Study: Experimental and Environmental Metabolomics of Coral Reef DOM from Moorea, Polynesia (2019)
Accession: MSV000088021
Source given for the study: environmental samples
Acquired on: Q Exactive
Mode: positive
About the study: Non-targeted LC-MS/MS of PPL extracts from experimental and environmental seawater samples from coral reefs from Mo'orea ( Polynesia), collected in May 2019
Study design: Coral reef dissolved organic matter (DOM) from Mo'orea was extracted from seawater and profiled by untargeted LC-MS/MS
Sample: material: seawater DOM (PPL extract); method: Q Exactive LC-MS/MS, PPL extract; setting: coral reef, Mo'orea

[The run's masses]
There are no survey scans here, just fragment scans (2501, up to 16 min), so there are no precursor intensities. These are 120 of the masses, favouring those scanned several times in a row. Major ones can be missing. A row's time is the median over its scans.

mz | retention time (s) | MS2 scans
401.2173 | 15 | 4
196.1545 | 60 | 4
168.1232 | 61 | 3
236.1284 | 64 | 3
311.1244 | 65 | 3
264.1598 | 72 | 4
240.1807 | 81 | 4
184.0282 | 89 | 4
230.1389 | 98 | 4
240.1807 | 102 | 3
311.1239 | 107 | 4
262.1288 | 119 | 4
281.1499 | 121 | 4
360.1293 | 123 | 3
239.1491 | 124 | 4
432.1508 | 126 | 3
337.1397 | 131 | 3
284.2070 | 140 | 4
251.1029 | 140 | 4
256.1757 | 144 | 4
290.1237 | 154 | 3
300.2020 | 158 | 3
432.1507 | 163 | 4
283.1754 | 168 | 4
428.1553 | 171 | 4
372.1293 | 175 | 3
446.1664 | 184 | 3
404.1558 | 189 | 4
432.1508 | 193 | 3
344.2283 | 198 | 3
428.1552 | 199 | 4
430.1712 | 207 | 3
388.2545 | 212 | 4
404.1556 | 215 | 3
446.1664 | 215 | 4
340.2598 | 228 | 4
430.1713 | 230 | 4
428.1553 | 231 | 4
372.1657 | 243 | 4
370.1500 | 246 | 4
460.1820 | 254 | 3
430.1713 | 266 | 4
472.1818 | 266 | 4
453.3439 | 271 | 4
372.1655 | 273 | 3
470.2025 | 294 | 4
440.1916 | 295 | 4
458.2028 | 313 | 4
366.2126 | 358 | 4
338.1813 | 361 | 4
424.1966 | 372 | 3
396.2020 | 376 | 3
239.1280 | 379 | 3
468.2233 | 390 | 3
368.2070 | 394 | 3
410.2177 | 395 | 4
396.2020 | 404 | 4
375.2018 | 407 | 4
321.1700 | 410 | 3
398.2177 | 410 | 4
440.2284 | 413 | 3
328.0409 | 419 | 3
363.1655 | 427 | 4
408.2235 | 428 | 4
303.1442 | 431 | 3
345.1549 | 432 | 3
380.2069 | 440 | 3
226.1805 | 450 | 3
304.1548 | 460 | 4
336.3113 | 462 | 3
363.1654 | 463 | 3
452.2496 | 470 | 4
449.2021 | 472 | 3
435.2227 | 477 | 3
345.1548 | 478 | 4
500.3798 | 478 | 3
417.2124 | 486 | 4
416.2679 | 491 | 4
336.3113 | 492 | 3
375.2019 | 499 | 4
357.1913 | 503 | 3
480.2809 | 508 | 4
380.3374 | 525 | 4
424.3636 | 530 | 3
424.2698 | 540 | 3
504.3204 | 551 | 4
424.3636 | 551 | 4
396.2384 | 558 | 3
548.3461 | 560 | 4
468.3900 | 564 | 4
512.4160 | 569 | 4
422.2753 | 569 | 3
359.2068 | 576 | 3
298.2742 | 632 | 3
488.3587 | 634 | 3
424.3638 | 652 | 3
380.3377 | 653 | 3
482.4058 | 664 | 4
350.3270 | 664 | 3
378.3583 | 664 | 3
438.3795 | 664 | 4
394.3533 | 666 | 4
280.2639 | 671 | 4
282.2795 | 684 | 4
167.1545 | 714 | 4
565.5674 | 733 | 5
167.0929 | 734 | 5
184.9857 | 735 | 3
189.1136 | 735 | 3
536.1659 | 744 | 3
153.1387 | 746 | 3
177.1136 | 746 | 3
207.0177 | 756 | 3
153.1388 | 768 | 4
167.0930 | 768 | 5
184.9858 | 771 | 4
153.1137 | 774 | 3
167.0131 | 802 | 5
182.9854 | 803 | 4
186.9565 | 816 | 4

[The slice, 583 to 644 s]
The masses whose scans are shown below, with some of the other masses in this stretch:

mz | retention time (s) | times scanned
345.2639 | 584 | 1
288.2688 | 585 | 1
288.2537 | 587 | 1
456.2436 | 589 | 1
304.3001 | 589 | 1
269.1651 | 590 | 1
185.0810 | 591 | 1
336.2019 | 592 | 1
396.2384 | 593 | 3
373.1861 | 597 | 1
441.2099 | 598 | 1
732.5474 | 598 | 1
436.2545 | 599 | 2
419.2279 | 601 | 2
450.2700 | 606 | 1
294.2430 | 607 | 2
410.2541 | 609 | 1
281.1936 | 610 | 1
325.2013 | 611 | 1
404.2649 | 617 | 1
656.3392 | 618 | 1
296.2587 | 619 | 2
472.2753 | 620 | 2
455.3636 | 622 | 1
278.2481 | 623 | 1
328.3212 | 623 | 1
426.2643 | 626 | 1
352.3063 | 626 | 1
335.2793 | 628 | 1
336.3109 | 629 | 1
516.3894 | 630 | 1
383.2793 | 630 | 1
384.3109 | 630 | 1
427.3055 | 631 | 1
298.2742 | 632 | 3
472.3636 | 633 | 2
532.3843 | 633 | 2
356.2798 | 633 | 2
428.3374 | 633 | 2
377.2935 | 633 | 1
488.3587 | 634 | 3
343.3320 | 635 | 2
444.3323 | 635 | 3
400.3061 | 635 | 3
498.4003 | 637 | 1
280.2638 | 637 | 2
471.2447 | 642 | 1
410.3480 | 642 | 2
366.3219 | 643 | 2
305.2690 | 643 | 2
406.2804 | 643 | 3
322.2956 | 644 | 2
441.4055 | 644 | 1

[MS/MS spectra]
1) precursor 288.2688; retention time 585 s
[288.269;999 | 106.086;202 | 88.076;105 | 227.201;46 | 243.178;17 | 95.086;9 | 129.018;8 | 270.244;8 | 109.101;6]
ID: By mass alone: 88.076 C4H10NO+. No confident formula. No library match.

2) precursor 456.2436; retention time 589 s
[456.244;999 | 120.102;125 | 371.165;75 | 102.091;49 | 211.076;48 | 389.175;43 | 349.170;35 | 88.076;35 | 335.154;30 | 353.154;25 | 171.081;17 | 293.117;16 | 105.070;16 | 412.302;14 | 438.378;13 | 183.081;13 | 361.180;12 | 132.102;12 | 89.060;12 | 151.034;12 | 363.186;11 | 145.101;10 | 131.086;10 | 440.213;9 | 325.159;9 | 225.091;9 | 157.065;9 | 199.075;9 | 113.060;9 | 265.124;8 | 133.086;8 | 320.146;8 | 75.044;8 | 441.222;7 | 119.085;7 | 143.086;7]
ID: By mass alone: 145.101 C11H13+, 143.086 C11H11+, 133.086 C6H13O3+, 132.102 C6H14NO2+, 131.086 C10H11+, 120.102 C5H14NO2+, 119.085 C9H11+, 113.060 C6H9O2+, 105.070 C8H9+, 102.091 C5H12NO+, 89.060 C4H9O2+, 88.076 C4H10NO+, 75.044 C3H7O2+. No confident formula. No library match.

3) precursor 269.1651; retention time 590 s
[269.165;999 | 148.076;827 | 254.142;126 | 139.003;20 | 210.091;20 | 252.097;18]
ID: Putatively Michler`s ketone (C17H20N2O, [M+H]+): CN(C)c1ccc(C(=O)c2ccc(N(C)C)cc2)cc1 No standard was run, so an isomer is possible.
Peaks:
148.076 C9H10NO+ (piece *C(=O)c1ccc(N(C)C)cc1)
210.091 C14H12NO+
254.142 C16H18N2O+•
269.165 precursor

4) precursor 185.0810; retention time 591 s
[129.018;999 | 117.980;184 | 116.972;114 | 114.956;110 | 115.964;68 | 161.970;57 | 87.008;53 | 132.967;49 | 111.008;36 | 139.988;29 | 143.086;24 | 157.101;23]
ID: Ion C9H13O4+, likely [M+H]+ of C9H12O4; structure open. A better scan would help confirm this. Confidence 0.81.
Peaks:
87.008 C3H3O3+
129.018 C5H5O4+

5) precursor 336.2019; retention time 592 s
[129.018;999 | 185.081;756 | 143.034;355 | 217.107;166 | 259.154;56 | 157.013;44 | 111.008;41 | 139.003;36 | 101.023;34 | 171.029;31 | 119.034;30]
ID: Ion C15H30NO7+, likely [M+NH4]+ of C15H26O7; structure open. Confidence 1.00.
Candidates for C15H26O7 [M+NH4]+, with the chance of each:
CCCCOC(=O)CC(O)(CC(=O)OCCCC)C(=O)OC (in silico) 0.08
CCCCOC(=O)CC(O)(CC(=O)OC)C(=O)OCCCC (in silico) 0.04
none of these 0.88
Peaks:
111.008 C5H3O3+
129.018 C5H5O4+
143.034 C6H7O4+
157.013 C6H5O5+
217.107 C10H17O5+
259.154 C13H23O5+

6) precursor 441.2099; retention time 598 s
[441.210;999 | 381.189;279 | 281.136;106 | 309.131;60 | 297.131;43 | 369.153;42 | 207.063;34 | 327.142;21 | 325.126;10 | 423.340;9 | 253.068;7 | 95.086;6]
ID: Ion C20H34NaO9+, likely [M+Na]+ of C20H34O9; structure open. Confidence 0.92.
Peaks:
207.063 C9H12NaO4+
281.136 C13H22NaO5+
297.131 C13H22NaO6+
309.131 C14H22NaO6+
327.142 C14H24NaO7+
369.153 C16H26NaO8+
381.189 C18H30NaO7+
441.210 precursor

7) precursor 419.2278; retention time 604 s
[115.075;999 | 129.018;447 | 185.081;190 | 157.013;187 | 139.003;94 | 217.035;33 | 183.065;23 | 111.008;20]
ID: Appears at about the same time as scan 6, and together they fit one molecule, C20H34O9, as [M+Na]+ there and [M+H]+ here. [M+H]+ of C20H34O9; a weak lead is CCCCOC(=O)COC(=O)CC(O)(CC(=O)OCCCC)C(=O)OCCCC or something close to it. Confidence 0.51. Class: Carboxylic acids and derivatives.
Peaks:
115.075 C6H11O2+
129.018 C5H5O4+
157.013 C6H5O5+
185.081 C9H13O4+

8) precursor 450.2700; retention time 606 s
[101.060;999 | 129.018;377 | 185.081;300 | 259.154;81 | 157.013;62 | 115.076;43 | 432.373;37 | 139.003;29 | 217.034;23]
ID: Ion C21H40NO9+, likely [M+NH4]+ of C21H36O9; structure open. Confidence 0.85.
Peaks:
101.060 C5H9O2+
115.076 C6H11O2+
129.018 C5H5O4+
157.013 C6H5O5+
185.081 C9H13O4+
259.154 C13H23O5+

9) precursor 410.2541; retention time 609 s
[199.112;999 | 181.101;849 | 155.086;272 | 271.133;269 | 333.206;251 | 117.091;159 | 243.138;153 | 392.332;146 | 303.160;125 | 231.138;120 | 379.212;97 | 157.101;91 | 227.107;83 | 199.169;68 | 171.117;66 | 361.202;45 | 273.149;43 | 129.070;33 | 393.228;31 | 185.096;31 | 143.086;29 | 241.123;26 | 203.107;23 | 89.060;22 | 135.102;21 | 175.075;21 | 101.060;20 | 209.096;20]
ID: Ion C22H36NO6+, likely [M+NH4]+ of C22H32O6; structure open. Confidence 0.90.
Peaks:
117.091 C6H13O2+
155.086 C12H11+
157.101 C12H13+
171.117 C13H15+
181.101 C14H13+
199.112 C14H15O+
199.169 C12H23O2+
231.138 C15H19O2+
333.206 C20H29O4+
361.202 C21H29O5+
379.212 C21H31O6+

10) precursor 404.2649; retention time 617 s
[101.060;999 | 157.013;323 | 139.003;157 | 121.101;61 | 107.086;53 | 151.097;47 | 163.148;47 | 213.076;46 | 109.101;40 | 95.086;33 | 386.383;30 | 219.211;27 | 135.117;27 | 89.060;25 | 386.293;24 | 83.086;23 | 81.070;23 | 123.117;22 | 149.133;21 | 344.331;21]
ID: Ion formula probably C20H38NO7+. Confidence 0.65.
Peaks:
101.060 C5H9O2+
107.086 C8H11+
109.101 C8H13+
121.101 C9H13+
151.097 C6H15O4+
157.013 C6H5O5+
163.148 C12H19+
213.076 C10H13O5+

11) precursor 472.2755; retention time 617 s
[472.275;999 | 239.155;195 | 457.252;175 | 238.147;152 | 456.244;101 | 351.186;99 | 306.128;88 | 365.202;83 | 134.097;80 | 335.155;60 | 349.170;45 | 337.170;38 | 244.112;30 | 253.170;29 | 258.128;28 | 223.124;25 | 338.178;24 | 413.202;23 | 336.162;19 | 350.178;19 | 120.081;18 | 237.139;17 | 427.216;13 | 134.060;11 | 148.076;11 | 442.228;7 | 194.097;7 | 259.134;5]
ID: Ion C33H34N3+, likely [M+H]+ of C33H33N3; structure open. Confidence 0.92.
Candidates for C33H33N3 [M+H]+, with the chance of each:
CN(C)c1ccc(C(c2ccc(N(C)C)cc2)c2ccc(Nc3ccccc3)c3ccccc23)cc1 0.50
none of these 0.50
Peaks:
120.081 C8H10N+
134.097 C9H12N+
223.124 C15H15N2+
237.139 C16H17N2+
238.147 C16H18N2+•
239.155 C16H19N2+
244.112 C18H14N+
253.170 C17H21N2+
258.128 C19H16N+
306.128 C23H16N+
335.155 C24H19N2+
337.170 C24H21N2+
338.178 C24H22N2+•
349.170 C25H21N2+
351.186 C25H23N2+
365.202 C26H25N2+
413.202 C30H25N2+
427.216 C31H27N2+
456.244 C32H30N3+
457.252 C32H31N3+•
472.275 precursor

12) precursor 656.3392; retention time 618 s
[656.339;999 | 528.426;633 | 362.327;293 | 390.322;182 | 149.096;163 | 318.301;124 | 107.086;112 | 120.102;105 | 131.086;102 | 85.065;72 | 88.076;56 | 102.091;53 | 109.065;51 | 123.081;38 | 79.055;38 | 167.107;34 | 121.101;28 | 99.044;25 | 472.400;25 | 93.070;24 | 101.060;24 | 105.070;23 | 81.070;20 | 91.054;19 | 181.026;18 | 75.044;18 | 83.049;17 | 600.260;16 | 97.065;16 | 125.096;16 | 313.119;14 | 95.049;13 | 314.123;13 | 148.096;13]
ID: By mass alone: 149.096 C10H13O+, 131.086 C10H11+, 123.081 C8H11O+, 120.102 C5H14NO2+, 109.065 C7H9O+, 107.086 C8H11+, 102.091 C5H12NO+, 88.076 C4H10NO+, 85.065 C5H9O+, 79.055 C6H7+. No confident formula. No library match.

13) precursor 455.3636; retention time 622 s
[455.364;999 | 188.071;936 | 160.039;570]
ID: Composition C29H47N2O2+; not identified further. Confidence 0.91.
Candidates for C29H46N2O2 [M+H]+, with the chance of each:
CCCCCCCCC=CCCCCCCCCNC(Cc1c[nH]c2ccccc12)C(=O)O 0.10
none of these 0.90
Peaks:
160.039 C9H6NO2+
188.071 C11H10NO2+
455.364 precursor

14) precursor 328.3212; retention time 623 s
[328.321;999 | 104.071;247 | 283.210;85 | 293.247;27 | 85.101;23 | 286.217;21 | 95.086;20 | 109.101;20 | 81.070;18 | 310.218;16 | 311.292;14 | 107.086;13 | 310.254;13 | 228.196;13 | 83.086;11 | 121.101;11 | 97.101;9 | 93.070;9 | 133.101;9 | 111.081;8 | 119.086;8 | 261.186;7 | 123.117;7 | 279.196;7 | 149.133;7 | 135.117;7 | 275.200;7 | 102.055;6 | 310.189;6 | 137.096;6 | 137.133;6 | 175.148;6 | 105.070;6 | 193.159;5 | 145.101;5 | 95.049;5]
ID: Ion C20H42NO2+, likely [M+H]+ of C20H41NO2; structure open. Confidence 0.84.
Peaks:
81.070 C6H9+
83.086 C6H11+
85.101 C6H13+
95.086 C7H11+
104.071 C4H10NO2+
107.086 C8H11+
109.101 C8H13+
121.101 C9H13+
228.196 C13H26NO2+
328.321 precursor

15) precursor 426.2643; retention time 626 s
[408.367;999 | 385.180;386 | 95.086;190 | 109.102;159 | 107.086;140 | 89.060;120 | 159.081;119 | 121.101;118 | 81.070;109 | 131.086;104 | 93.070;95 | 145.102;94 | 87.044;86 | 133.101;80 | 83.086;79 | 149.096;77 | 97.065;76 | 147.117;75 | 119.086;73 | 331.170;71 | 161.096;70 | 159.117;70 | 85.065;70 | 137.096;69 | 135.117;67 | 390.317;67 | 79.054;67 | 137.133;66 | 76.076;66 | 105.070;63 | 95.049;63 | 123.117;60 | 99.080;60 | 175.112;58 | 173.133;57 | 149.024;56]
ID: Composition C26H36NO4+; not identified further. A better scan would help confirm this.

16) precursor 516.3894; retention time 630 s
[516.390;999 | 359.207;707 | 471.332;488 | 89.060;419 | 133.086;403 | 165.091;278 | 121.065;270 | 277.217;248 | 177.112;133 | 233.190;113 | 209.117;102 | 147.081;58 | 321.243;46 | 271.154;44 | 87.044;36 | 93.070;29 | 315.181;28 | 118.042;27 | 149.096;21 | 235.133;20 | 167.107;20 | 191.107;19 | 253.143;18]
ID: Ion C28H54NO7+, likely [M+NH4]+ of C28H50O7; structure open. Confidence 0.92.
Peaks:
87.044 C4H7O2+
93.070 C7H9+
121.065 C8H9O+
147.081 C10H11O+
165.091 C10H13O2+
209.117 C12H17O3+
233.190 C16H25O+
271.154 C14H23O5+
277.217 C18H29O2+
359.207 C18H31O7+
471.332 C26H47O7+
516.390 precursor

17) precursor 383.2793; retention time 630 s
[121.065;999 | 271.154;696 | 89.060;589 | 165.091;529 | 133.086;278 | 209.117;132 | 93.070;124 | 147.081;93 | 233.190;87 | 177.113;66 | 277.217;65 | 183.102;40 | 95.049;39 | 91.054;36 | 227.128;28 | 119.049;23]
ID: Composition C22H39O5+; not identified further. May be an in-source fragment. Confidence 1.00.
Peaks:
93.070 C7H9+
121.065 C8H9O+
147.081 C10H11O+
165.091 C10H13O2+
183.102 C10H15O3+
209.117 C12H17O3+
233.190 C16H25O+
271.154 C14H23O5+
277.217 C18H29O2+

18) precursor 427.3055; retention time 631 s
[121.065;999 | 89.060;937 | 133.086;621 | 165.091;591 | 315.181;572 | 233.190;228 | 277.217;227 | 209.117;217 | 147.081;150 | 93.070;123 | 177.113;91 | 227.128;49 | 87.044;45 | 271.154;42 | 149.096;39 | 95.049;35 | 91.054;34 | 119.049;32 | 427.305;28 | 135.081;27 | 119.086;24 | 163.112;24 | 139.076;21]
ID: Likely CC(C)(C)CC(C)(C)c1ccc(OCCOCCOCCOCCOCCO)cc1 (C24H42O6, [M+H]+). Confidence 0.71.
Candidates for C24H42O6 [M+H]+, with the chance of each:
CC(C)(C)CC(C)(C)c1ccc(OCCOCCOCCOCCOCCO)cc1 0.71
none of these 0.29
Peaks:
87.044 C4H7O2+
93.070 C7H9+
121.065 C8H9O+
147.081 C10H11O+
165.091 C10H13O2+
209.117 C12H17O3+
227.128 C12H19O4+
233.190 C16H25O+ (piece *CCOc1ccc(C(C)(C)CC(C)(C)C)cc1)
271.154 C14H23O5+
277.217 C18H29O2+ (piece *CCOCCOc1ccc(C(C)(C)CC(C)(C)C)cc1)
315.181 C16H27O6+ (piece *c1ccc(OCCOCCOCCOCCOCCO)cc1)
427.305 precursor

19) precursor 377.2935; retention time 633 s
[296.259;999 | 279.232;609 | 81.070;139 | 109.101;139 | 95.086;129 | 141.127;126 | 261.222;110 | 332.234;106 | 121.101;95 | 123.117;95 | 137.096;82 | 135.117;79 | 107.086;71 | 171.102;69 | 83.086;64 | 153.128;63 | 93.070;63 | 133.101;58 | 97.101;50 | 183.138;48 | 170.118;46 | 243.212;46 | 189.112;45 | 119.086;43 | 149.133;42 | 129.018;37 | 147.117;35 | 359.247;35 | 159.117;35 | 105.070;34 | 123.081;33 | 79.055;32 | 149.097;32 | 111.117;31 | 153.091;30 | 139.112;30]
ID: Mass differences fit C2H7N to 332.234. By mass alone: 171.102 C9H15O3+, 153.128 C10H17O+, 141.127 C9H17O+, 137.096 C9H13O+, 135.117 C10H15+, 133.101 C10H13+, 123.117 C9H15+, 121.101 C9H13+, 109.101 C8H13+, 107.086 C8H11+, 97.101 C7H13+, 95.086 C7H11+, 93.070 C7H9+, 83.086 C6H11+, 81.070 C6H9+. No confident formula. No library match.

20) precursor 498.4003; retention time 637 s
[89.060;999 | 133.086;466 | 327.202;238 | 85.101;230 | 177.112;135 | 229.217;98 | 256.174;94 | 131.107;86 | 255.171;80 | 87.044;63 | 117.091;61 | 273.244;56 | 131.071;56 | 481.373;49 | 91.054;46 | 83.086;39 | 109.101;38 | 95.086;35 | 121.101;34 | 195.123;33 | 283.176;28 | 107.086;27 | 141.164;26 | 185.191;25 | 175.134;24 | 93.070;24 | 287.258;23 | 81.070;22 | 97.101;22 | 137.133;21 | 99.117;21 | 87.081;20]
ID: Ion C25H56NO8+, likely [M+NH4]+ of C25H52O8; structure open. Confidence 0.95. Class: Organooxygen compounds.
Peaks:
85.101 C6H13+
87.044 C4H7O2+
89.060 C4H9O2+
91.054 C7H7+
117.091 C6H13O2+
131.071 C6H11O3+
131.107 C7H15O2+
133.086 C6H13O3+
177.112 C8H17O4+
229.217 C14H29O2+
327.202 C14H31O8+
481.373 C25H53O8+

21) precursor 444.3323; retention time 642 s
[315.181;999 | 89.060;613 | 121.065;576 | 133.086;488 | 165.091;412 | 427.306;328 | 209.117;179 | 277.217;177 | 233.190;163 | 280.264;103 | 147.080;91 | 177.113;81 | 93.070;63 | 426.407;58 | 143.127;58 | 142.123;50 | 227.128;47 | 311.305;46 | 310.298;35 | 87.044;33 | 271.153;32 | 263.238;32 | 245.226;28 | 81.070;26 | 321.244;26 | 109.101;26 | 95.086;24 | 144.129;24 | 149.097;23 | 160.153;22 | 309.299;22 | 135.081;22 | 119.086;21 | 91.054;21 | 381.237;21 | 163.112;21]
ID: Comes out with scan 18, and the two masses fit one molecule, C24H42O6, as [M+H]+ there and [M+NH4]+ here. That would make the ion C24H46NO6+.
Peaks:
93.070 C7H9+
121.065 C8H9O+
147.080 C10H11O+
165.091 C10H13O2+
209.117 C12H17O3+
227.128 C12H19O4+
233.190 C16H25O+
280.264 C18H34NO+
315.181 C16H27O6+
427.306 C24H43O6+

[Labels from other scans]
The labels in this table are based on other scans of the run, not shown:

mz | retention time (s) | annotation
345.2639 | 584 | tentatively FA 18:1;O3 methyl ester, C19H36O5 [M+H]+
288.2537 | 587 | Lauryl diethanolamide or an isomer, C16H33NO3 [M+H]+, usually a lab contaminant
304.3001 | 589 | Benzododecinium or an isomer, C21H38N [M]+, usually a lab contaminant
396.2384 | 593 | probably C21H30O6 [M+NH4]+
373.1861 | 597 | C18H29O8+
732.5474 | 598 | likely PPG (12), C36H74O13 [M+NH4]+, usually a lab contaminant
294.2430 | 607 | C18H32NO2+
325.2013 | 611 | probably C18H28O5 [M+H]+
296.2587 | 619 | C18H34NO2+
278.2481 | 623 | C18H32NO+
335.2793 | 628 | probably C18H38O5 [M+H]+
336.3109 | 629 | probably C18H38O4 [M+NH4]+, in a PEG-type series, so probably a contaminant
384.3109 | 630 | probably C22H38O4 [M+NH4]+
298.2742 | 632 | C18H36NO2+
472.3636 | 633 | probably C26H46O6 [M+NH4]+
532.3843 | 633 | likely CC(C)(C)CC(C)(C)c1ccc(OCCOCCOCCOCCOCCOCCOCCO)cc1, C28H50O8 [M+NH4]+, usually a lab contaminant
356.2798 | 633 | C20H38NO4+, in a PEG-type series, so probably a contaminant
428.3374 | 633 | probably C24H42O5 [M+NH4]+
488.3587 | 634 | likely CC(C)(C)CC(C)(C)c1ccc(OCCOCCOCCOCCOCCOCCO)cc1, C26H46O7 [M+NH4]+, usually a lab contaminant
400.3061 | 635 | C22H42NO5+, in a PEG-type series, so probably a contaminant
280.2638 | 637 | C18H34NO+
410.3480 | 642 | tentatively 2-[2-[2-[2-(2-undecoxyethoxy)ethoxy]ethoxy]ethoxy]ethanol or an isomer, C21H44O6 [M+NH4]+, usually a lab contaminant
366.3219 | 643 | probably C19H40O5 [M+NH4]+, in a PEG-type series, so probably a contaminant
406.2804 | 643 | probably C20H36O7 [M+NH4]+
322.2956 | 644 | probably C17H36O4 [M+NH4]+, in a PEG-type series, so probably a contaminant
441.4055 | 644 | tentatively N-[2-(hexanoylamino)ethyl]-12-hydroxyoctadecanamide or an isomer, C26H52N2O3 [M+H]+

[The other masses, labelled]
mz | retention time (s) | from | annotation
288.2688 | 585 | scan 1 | unassigned
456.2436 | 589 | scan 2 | unassigned
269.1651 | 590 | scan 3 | putatively Michler`s ketone, C17H20N2O [M+H]+, usually a lab contaminant
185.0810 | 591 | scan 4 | probably C9H12O4 [M+H]+
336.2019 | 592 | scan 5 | probably C15H26O7 [M+NH4]+
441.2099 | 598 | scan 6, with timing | probably [M+Na]+ of the molecule that gives 419.2279 (C20H34O9), usually a lab contaminant
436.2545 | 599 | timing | probably [M+NH4]+ of the molecule that gives 419.2279 (C20H34O9), usually a lab contaminant
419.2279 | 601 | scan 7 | tentatively CCCCOC(=O)COC(=O)CC(O)(CC(=O)OCCCC)C(=O)OCCCC or an isomer, C20H34O9 [M+H]+, usually a lab contaminant
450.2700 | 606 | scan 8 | probably C21H36O9 [M+NH4]+
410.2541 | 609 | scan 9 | probably C22H32O6 [M+NH4]+
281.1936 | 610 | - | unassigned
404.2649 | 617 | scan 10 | tentatively C20H38NO7+
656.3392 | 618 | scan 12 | unassigned
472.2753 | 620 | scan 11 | probably C33H33N3 [M+H]+
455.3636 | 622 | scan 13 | C29H47N2O2+
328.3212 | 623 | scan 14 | probably C20H41NO2 [M+H]+
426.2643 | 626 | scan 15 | probably C26H36NO4+
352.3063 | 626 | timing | probably [M+NH4]+ of the molecule that gives 335.2793 (C18H38O5)
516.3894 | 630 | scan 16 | probably C28H50O7 [M+NH4]+
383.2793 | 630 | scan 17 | C22H39O5+
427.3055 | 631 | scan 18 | likely CC(C)(C)CC(C)(C)c1ccc(OCCOCCOCCOCCOCCO)cc1, C24H42O6 [M+H]+, usually a lab contaminant
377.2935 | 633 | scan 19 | unassigned
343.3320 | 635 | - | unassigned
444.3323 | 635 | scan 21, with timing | probably [M+NH4]+ of the molecule that gives 427.3055 (likely CC(C)(C)CC(C)(C)c1ccc(OCCOCCOCCOCCOCCO)cc1), usually a lab contaminant
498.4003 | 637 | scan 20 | probably C25H52O8 [M+NH4]+, in a PEG-type series, so probably a contaminant
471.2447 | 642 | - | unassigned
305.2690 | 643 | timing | probably [M+H]+ of the molecule that gives 322.2956 (C17H36O4), in a PEG-type series, so probably a contaminant

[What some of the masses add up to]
- At 601 s, 3 masses probably come from one molecule, tentatively CCCCOC(=O)COC(=O)CC(O)(CC(=O)OCCCC)C(=O)OCCCC or an isomer (C20H34O9), usually a lab contaminant: 419.2279 [M+H]+, 441.2099 [M+Na]+ and 436.2545 [M+NH4]+.
- At 628 s, 2 masses probably come from one molecule, C18H38O5: 335.2793 [M+H]+ and 352.3063 [M+NH4]+.
- At 631 s, 2 masses probably come from one molecule, likely CC(C)(C)CC(C)(C)c1ccc(OCCOCCOCCOCCOCCO)cc1 (C24H42O6), usually a lab contaminant: 427.3055 [M+H]+ and 444.3323 [M+NH4]+.
- At 644 s, 2 masses probably come from one molecule, C17H36O4, in a PEG-type series, so probably a contaminant: 322.2956 [M+NH4]+ and 305.2690 [M+H]+.